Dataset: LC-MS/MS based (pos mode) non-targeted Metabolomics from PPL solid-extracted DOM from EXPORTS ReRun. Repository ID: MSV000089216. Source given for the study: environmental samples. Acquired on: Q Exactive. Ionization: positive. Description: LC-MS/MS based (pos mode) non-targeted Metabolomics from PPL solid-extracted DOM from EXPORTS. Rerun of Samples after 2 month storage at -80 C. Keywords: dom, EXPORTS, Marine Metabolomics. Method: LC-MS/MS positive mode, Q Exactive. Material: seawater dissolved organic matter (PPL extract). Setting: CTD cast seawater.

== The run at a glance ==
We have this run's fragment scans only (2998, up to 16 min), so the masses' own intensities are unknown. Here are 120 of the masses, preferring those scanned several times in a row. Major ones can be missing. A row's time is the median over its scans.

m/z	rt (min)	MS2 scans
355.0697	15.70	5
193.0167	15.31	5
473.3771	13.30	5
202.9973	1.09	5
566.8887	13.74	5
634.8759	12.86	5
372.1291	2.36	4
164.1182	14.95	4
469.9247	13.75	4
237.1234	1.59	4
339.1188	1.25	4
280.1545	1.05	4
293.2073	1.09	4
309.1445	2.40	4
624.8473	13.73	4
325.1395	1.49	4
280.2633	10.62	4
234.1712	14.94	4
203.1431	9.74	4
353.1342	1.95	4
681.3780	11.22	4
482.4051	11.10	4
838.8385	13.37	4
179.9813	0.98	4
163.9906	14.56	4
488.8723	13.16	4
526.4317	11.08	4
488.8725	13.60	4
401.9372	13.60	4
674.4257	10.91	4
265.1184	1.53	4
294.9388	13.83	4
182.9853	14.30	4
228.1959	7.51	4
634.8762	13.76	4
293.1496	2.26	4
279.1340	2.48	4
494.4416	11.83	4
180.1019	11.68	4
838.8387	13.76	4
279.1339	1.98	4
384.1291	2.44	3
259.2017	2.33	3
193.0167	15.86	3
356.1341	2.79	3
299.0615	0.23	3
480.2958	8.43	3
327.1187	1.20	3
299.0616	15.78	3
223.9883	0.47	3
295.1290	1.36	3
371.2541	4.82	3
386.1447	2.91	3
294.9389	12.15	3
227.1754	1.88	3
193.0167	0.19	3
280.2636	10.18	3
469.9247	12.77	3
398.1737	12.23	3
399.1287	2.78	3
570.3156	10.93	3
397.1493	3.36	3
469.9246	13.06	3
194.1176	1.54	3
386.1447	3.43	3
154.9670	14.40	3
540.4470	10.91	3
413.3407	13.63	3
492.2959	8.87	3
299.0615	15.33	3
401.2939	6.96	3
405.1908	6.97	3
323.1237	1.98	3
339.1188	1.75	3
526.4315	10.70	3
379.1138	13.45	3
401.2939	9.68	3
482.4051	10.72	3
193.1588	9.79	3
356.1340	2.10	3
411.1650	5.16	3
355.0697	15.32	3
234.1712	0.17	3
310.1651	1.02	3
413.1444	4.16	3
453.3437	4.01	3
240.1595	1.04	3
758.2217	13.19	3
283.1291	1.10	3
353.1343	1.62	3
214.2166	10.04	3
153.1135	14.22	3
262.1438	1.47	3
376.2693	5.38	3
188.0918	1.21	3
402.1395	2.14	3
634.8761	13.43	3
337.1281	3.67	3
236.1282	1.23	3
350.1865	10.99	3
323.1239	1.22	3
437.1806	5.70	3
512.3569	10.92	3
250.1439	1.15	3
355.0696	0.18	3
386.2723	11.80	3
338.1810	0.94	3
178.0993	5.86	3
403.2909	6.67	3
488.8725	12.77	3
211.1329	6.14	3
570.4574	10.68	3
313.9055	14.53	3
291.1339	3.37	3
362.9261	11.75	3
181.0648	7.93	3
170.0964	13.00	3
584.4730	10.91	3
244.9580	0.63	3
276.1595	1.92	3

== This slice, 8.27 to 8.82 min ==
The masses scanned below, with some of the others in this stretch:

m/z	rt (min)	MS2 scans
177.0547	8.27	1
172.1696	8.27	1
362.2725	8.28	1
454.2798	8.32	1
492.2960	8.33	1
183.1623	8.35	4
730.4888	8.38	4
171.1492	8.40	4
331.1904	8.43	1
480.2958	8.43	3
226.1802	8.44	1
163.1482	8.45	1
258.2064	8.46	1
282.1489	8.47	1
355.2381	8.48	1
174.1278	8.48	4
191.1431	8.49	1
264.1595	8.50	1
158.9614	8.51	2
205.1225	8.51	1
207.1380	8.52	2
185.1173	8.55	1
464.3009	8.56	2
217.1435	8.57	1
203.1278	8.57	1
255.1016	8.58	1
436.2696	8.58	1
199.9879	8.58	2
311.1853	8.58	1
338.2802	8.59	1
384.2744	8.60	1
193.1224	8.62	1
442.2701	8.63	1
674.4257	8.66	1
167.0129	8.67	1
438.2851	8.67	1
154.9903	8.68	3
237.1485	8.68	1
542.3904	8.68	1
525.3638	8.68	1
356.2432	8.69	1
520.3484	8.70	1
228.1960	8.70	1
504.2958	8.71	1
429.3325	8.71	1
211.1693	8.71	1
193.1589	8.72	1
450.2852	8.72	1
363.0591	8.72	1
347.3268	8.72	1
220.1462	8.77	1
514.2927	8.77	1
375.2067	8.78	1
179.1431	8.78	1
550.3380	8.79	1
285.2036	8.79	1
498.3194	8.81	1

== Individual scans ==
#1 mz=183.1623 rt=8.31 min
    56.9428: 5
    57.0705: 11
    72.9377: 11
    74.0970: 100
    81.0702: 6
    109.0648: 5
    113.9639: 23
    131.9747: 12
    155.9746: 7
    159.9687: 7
By mass alone: 74.0970 C4H12N+. Formula: undetermined. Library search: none.

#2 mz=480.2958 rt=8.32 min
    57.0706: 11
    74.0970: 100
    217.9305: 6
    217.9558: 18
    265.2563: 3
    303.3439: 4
Tentative composition C26H42NO7+. This scan alone may not settle the call.
Fragment ions:
74.0970 C4H12N+
57.0706 C4H9+

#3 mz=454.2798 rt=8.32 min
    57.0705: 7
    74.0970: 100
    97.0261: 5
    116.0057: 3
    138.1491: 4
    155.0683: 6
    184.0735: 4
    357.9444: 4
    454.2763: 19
By mass alone: 74.0970 C4H12N+, 57.0705 C4H9+. Formula: undetermined. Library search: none.

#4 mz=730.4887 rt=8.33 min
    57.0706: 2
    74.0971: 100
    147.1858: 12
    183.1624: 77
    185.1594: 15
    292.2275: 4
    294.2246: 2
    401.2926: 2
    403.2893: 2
Tentative formulas, best first: C42H68NO9+ 0.64. If right, neutral C42H67NO9, [M+H]+. If C42H68NO9+: assigned ions: 292.2275 C18H30NO2+, 74.0971 C4H12N+. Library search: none.

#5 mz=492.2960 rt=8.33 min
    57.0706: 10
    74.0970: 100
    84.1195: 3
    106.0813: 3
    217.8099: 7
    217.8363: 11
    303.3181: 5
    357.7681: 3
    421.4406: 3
By mass alone: 74.0970 C4H12N+. Tentative formulas, best first: C27H42NO7+ 0.12. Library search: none.

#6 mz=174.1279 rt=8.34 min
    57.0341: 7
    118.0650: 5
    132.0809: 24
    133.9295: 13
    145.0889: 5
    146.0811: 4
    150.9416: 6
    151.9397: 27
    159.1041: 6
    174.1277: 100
Composition C12H16N+; not identified further.

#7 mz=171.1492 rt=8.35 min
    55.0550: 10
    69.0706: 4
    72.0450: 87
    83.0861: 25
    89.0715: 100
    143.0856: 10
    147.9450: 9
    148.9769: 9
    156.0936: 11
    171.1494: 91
Tentatively 3-Cyclohexyl-1,1-dimethylurea, CN(C)C(=O)NC1CCCCC1 (C9H18N2O, [M+H]+).
Possible structures for C9H18N2O [M+H]+ (probability):
0.54 3-Cyclohexyl-1,1-dimethylurea, CN(C)C(=O)NC1CCCCC1
0.46 none of these
Fragment ions:
171.1494 precursor
89.0715 C3H9N2O+ loss of C6H10
83.0861 C6H11+ loss of C3H8N2O
72.0450 C3H6NO+ loss of C6H13N
55.0550 C4H7+

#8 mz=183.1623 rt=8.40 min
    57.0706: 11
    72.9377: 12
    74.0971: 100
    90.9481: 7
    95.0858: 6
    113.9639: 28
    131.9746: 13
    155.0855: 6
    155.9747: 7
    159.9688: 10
By mass alone: 74.0971 C4H12N+. Formula: undetermined. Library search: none.

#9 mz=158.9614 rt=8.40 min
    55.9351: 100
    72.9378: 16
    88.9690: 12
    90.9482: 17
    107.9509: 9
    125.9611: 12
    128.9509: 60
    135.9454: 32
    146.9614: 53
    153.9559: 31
Reads as salt cluster ion.

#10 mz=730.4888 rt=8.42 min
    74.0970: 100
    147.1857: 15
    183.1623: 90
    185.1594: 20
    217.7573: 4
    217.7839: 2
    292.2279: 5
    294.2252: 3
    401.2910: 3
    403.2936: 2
Tentative formulas, best first: C42H68NO9+ 0.67. If right, neutral C42H67NO9, [M+H]+. If C42H68NO9+: peaks explained: 292.2279 C18H30NO2+, 74.0970 C4H12N+. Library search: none.

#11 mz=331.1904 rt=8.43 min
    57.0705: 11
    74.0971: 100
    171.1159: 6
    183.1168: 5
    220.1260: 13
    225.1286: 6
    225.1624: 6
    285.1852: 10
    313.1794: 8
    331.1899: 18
Composition C20H27O4+; not identified further. Some main peaks are unassigned, so the spectrum may be mixed.

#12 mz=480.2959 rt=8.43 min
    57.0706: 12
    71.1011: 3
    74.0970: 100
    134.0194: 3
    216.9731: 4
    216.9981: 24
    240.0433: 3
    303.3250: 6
Tentative composition C26H42NO7+. This scan alone may not settle the call.
Fragment ions:
74.0970 C4H12N+
57.0706 C4H9+

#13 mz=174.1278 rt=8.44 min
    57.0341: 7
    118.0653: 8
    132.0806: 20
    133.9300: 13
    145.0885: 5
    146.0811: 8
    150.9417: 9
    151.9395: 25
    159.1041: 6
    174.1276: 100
Composition C12H16N+; not identified further.

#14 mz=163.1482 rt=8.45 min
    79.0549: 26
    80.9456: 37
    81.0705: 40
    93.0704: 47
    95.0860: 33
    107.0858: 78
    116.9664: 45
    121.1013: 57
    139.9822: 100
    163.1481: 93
Composition C12H19+; not identified further. Possibly formed in the source.
Fragment ions:
163.1481 precursor
121.1013 C9H13+ loss of C3H6
107.0858 C8H11+ loss of C4H8
95.0860 C7H11+ loss of C5H8
93.0704 C7H9+ loss of C5H10
81.0705 C6H9+ loss of C6H10
79.0549 C6H7+ loss of C6H12

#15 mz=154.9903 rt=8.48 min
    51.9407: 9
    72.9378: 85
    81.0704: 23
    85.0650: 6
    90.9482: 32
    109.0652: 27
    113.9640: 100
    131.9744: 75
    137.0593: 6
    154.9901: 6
Reads as inorganic or metal-containing ion.

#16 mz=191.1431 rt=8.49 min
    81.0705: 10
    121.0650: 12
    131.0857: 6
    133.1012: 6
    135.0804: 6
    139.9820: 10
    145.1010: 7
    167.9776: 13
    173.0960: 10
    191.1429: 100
Composition C13H19O+; not identified further.
Fragment ions:
191.1429 precursor
145.1010 C11H13+ loss of C2H6O
135.0804 C9H11O+ loss of C4H8
133.1012 C10H13+ loss of C3H6O
131.0857 C10H11+ loss of C3H8O
121.0650 C8H9O+ loss of C5H10
81.0705 C6H9+

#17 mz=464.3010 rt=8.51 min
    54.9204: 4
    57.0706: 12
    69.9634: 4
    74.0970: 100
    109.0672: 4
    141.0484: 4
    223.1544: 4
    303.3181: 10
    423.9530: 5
Composition C26H42NO6+; not identified further. This scan alone may not settle the call.
Fragment ions:
57.0706 C4H9+

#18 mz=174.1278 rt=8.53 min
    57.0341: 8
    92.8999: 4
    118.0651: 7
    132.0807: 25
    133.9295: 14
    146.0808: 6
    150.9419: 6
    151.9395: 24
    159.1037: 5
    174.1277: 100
[M+H]+ of C12H15N, probably 2,2,4-Trimethyl-1,2-dihydroquinoline, CC1=CC(C)(C)Nc2ccccc21.

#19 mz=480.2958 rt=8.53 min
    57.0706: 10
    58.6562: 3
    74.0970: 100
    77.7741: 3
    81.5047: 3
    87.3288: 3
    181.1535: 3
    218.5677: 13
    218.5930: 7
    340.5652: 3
Tentative composition C26H42NO7+. This ion alone may not settle the call.
Fragment ions:
74.0970 C4H12N+
57.0706 C4H9+

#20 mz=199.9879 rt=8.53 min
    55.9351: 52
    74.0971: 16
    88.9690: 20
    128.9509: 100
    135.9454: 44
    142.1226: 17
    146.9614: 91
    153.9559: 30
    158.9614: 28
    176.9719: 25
Reads as inorganic or metal-containing ion.

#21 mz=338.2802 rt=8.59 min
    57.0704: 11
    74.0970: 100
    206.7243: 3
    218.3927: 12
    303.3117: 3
Likely formula C19H35N3O2 ([M+H]+, ion C19H36N3O2+).
Fragment ions:
74.0970 C4H12N+
57.0704 C4H9+

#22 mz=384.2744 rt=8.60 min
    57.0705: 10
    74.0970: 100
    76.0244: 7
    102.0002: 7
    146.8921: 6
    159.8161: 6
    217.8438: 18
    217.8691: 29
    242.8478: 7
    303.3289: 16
Composition C21H38NO5+; not identified further. This scan alone may not settle the call.
Fragment ions:
74.0970 C4H12N+
57.0705 C4H9+

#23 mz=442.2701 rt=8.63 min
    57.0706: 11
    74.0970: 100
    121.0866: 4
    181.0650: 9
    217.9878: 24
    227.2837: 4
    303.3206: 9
By mass alone: 74.0970 C4H12N+. Tentative formulas, best first: C25H36N3O4+ 0.27. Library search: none.

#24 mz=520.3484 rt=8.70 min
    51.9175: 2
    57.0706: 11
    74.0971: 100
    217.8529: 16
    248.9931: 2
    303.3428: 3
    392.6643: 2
Tentative composition C26H50NO9+. This scan alone may not settle the call.
Fragment ions:
57.0706 C4H9+

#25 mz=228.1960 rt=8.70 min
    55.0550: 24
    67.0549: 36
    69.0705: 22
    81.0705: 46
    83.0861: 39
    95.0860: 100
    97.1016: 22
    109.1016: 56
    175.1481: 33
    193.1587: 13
Composition C13H26NO2+; not identified further. Class: Fatty Acyls.
Fragment ions:
193.1587 C13H21O+ loss of H2O + NH3
175.1481 C13H19+ loss of 2 H2O + NH3
109.1016 C8H13+
97.1016 C7H13+
95.0860 C7H11+
83.0861 C6H11+
81.0705 C6H9+
69.0705 C5H9+
67.0549 C5H7+
55.0550 C4H7+

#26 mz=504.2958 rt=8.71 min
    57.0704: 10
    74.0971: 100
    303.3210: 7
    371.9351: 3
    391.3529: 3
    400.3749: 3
By mass alone: 74.0971 C4H12N+, 57.0704 C4H9+. Tentative formulas, best first: C28H42NO7+ 0.55. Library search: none.

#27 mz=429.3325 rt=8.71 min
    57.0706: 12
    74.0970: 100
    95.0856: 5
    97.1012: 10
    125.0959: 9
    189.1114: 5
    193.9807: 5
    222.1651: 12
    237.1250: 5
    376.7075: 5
By mass alone: 97.1012 C7H13+, 74.0970 C4H12N+. Tentative formulas, best first: C23H45N2O5+ 0.25. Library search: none.

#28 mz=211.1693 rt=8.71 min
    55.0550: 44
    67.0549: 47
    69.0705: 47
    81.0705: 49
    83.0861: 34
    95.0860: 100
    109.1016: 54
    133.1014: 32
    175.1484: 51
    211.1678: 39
Likely the lipid FA 13:1;O (C13H24O3, [M+H-H2O]+).
Fragment ions:
211.1678 precursor
175.1484 C13H19+ loss of 2 H2O
133.1014 C10H13+
109.1016 C8H13+
95.0860 C7H11+
83.0861 C6H11+
81.0705 C6H9+
69.0705 C5H9+
67.0549 C5H7+
55.0550 C4H7+

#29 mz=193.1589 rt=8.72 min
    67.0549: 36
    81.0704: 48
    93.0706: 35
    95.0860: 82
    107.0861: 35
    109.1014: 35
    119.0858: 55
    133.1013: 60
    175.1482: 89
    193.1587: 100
Comes out with scan 28, and together they fit one molecule, C13H24O3, as [M+H-H2O]+ there and [M+H-2H2O]+ here. That would make the ion C13H21O+.
Fragment ions:
193.1587 precursor
175.1482 C13H19+ loss of H2O
133.1013 C10H13+ loss of C3H8O
119.0858 C9H11+ loss of C4H10O
109.1014 C8H13+ loss of C5H8O
107.0861 C8H11+ loss of C5H10O
95.0860 C7H11+ loss of C6H10O
93.0706 C7H9+
81.0704 C6H9+
67.0549 C5H7+

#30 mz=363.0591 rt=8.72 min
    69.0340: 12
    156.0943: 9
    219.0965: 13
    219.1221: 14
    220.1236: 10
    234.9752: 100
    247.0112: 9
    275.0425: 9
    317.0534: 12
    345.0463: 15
Likely formula C18H19BrO3 ([M+H]+, ion C18H20BrO3+).
Fragment ions:
234.9752 C11H8BrO+
69.0340 C4H5O+

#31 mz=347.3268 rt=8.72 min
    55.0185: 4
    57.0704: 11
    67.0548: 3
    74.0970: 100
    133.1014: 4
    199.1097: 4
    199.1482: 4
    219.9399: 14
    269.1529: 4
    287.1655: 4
Tentative composition C19H43N2O3+.
Fragment ions:
133.1014 C10H13+
74.0970 C4H12N+
57.0704 C4H9+

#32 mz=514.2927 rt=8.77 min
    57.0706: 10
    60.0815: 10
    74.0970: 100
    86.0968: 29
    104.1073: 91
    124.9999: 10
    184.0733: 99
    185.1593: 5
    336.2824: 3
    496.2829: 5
Fragments are those of a lysophosphatidylcholine. Mass fits LPC 18:5, C26H44NO7P, as [M+H]+. Double-bond position and branching are not determined.
Fragment ions:
496.2829 C26H43NO6P+ loss of H2O
184.0733 C5H15NO4P+
124.9999 C2H6O4P+
104.1073 C5H14NO+
86.0968 C5H12N+
74.0970 C4H12N+
60.0815 C3H10N+
57.0706 C4H9+

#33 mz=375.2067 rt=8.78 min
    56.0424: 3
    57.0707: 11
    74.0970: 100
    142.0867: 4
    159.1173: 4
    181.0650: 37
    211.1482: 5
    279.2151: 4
Level 4: C24H26N2O2 | [M+H]+.
Fragment ions:
211.1482 C16H19+
181.0650 C13H9O+
159.1173 C12H15+
74.0970 C4H12N+
57.0707 C4H9+

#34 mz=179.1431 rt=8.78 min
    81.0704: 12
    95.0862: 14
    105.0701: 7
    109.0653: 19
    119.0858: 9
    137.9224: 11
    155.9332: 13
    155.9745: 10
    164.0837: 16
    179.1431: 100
Likely formula C12H18O ([M+H]+, ion C12H19O+).
Fragment ions:
179.1431 precursor
119.0858 C9H11+ loss of C3H8O
109.0653 C7H9O+ loss of C5H10
105.0701 C8H9+ loss of C4H10O
95.0862 C7H11+ loss of C5H8O
81.0704 C6H9+ loss of C6H10O

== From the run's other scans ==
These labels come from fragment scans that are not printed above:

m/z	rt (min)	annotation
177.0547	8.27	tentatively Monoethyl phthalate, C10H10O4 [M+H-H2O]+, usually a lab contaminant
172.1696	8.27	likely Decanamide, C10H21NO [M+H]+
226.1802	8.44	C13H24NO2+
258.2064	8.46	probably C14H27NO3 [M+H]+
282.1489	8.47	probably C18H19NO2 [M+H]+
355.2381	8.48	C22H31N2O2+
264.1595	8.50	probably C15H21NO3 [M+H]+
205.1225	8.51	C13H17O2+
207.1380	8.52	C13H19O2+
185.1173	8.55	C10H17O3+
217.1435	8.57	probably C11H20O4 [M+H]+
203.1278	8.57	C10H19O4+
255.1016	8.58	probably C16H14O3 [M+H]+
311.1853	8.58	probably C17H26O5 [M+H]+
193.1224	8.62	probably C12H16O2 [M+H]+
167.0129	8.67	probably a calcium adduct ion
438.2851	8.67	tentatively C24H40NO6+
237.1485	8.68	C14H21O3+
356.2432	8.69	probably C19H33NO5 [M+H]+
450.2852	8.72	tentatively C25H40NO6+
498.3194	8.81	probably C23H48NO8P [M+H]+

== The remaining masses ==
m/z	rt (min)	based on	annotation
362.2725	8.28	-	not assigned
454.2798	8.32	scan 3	not assigned
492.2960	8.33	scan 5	not assigned
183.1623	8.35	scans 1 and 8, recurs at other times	not assigned (perhaps background, or a peak's tail)
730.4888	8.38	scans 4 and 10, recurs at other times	not assigned (perhaps background, or a peak's tail)
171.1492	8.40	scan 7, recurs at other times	tentatively 3-Cyclohexyl-1,1-dimethylurea, C9H18N2O [M+H]+ (perhaps background, or a peak's tail)
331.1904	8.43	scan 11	probably C20H27O4+ (the spectrum may be mixed)
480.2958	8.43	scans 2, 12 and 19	tentatively C26H42NO7+
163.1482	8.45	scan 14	C12H19+
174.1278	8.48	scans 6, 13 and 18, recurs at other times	likely 2,2,4-Trimethyl-1,2-dihydroquinoline, C12H15N [M+H]+, usually a lab contaminant (perhaps background, or a peak's tail)
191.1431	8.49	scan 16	C13H19O+
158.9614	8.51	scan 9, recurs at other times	probably a salt cluster ion (perhaps background, or a peak's tail)
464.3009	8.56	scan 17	probably C26H42NO6+
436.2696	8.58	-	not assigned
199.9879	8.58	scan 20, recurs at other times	probably an inorganic or metal-containing ion (perhaps background, or a peak's tail)
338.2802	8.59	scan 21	probably C19H35N3O2 [M+H]+
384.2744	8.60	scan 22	probably C21H38NO5+
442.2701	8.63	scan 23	not assigned
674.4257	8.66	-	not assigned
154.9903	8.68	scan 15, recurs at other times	probably an inorganic or metal-containing ion (perhaps background, or a peak's tail)
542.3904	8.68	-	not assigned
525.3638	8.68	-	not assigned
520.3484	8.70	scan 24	tentatively C26H50NO9+
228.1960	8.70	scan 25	C13H26NO2+
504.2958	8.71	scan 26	not assigned
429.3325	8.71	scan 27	not assigned
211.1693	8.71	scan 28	likely FA 13:1;O, C13H24O3 [M+H-H2O]+
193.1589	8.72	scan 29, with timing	probably [M+H-2H2O]+ of the molecule that gives 211.1693 (likely FA 13:1;O)
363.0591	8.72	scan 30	probably C18H19BrO3 [M+H]+
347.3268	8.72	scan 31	tentatively C19H43N2O3+
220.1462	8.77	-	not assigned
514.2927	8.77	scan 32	LPC 18:5, C26H44NO7P [M+H]+
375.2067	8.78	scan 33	probably C24H26N2O2 [M+H]+
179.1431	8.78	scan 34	probably C12H18O [M+H]+
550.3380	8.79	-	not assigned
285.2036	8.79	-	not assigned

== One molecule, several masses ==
- At 8.71 min, 2 masses probably come from one molecule, likely FA 13:1;O (C13H24O3): 211.1693 [M+H-H2O]+ and 193.1589 [M+H-2H2O]+.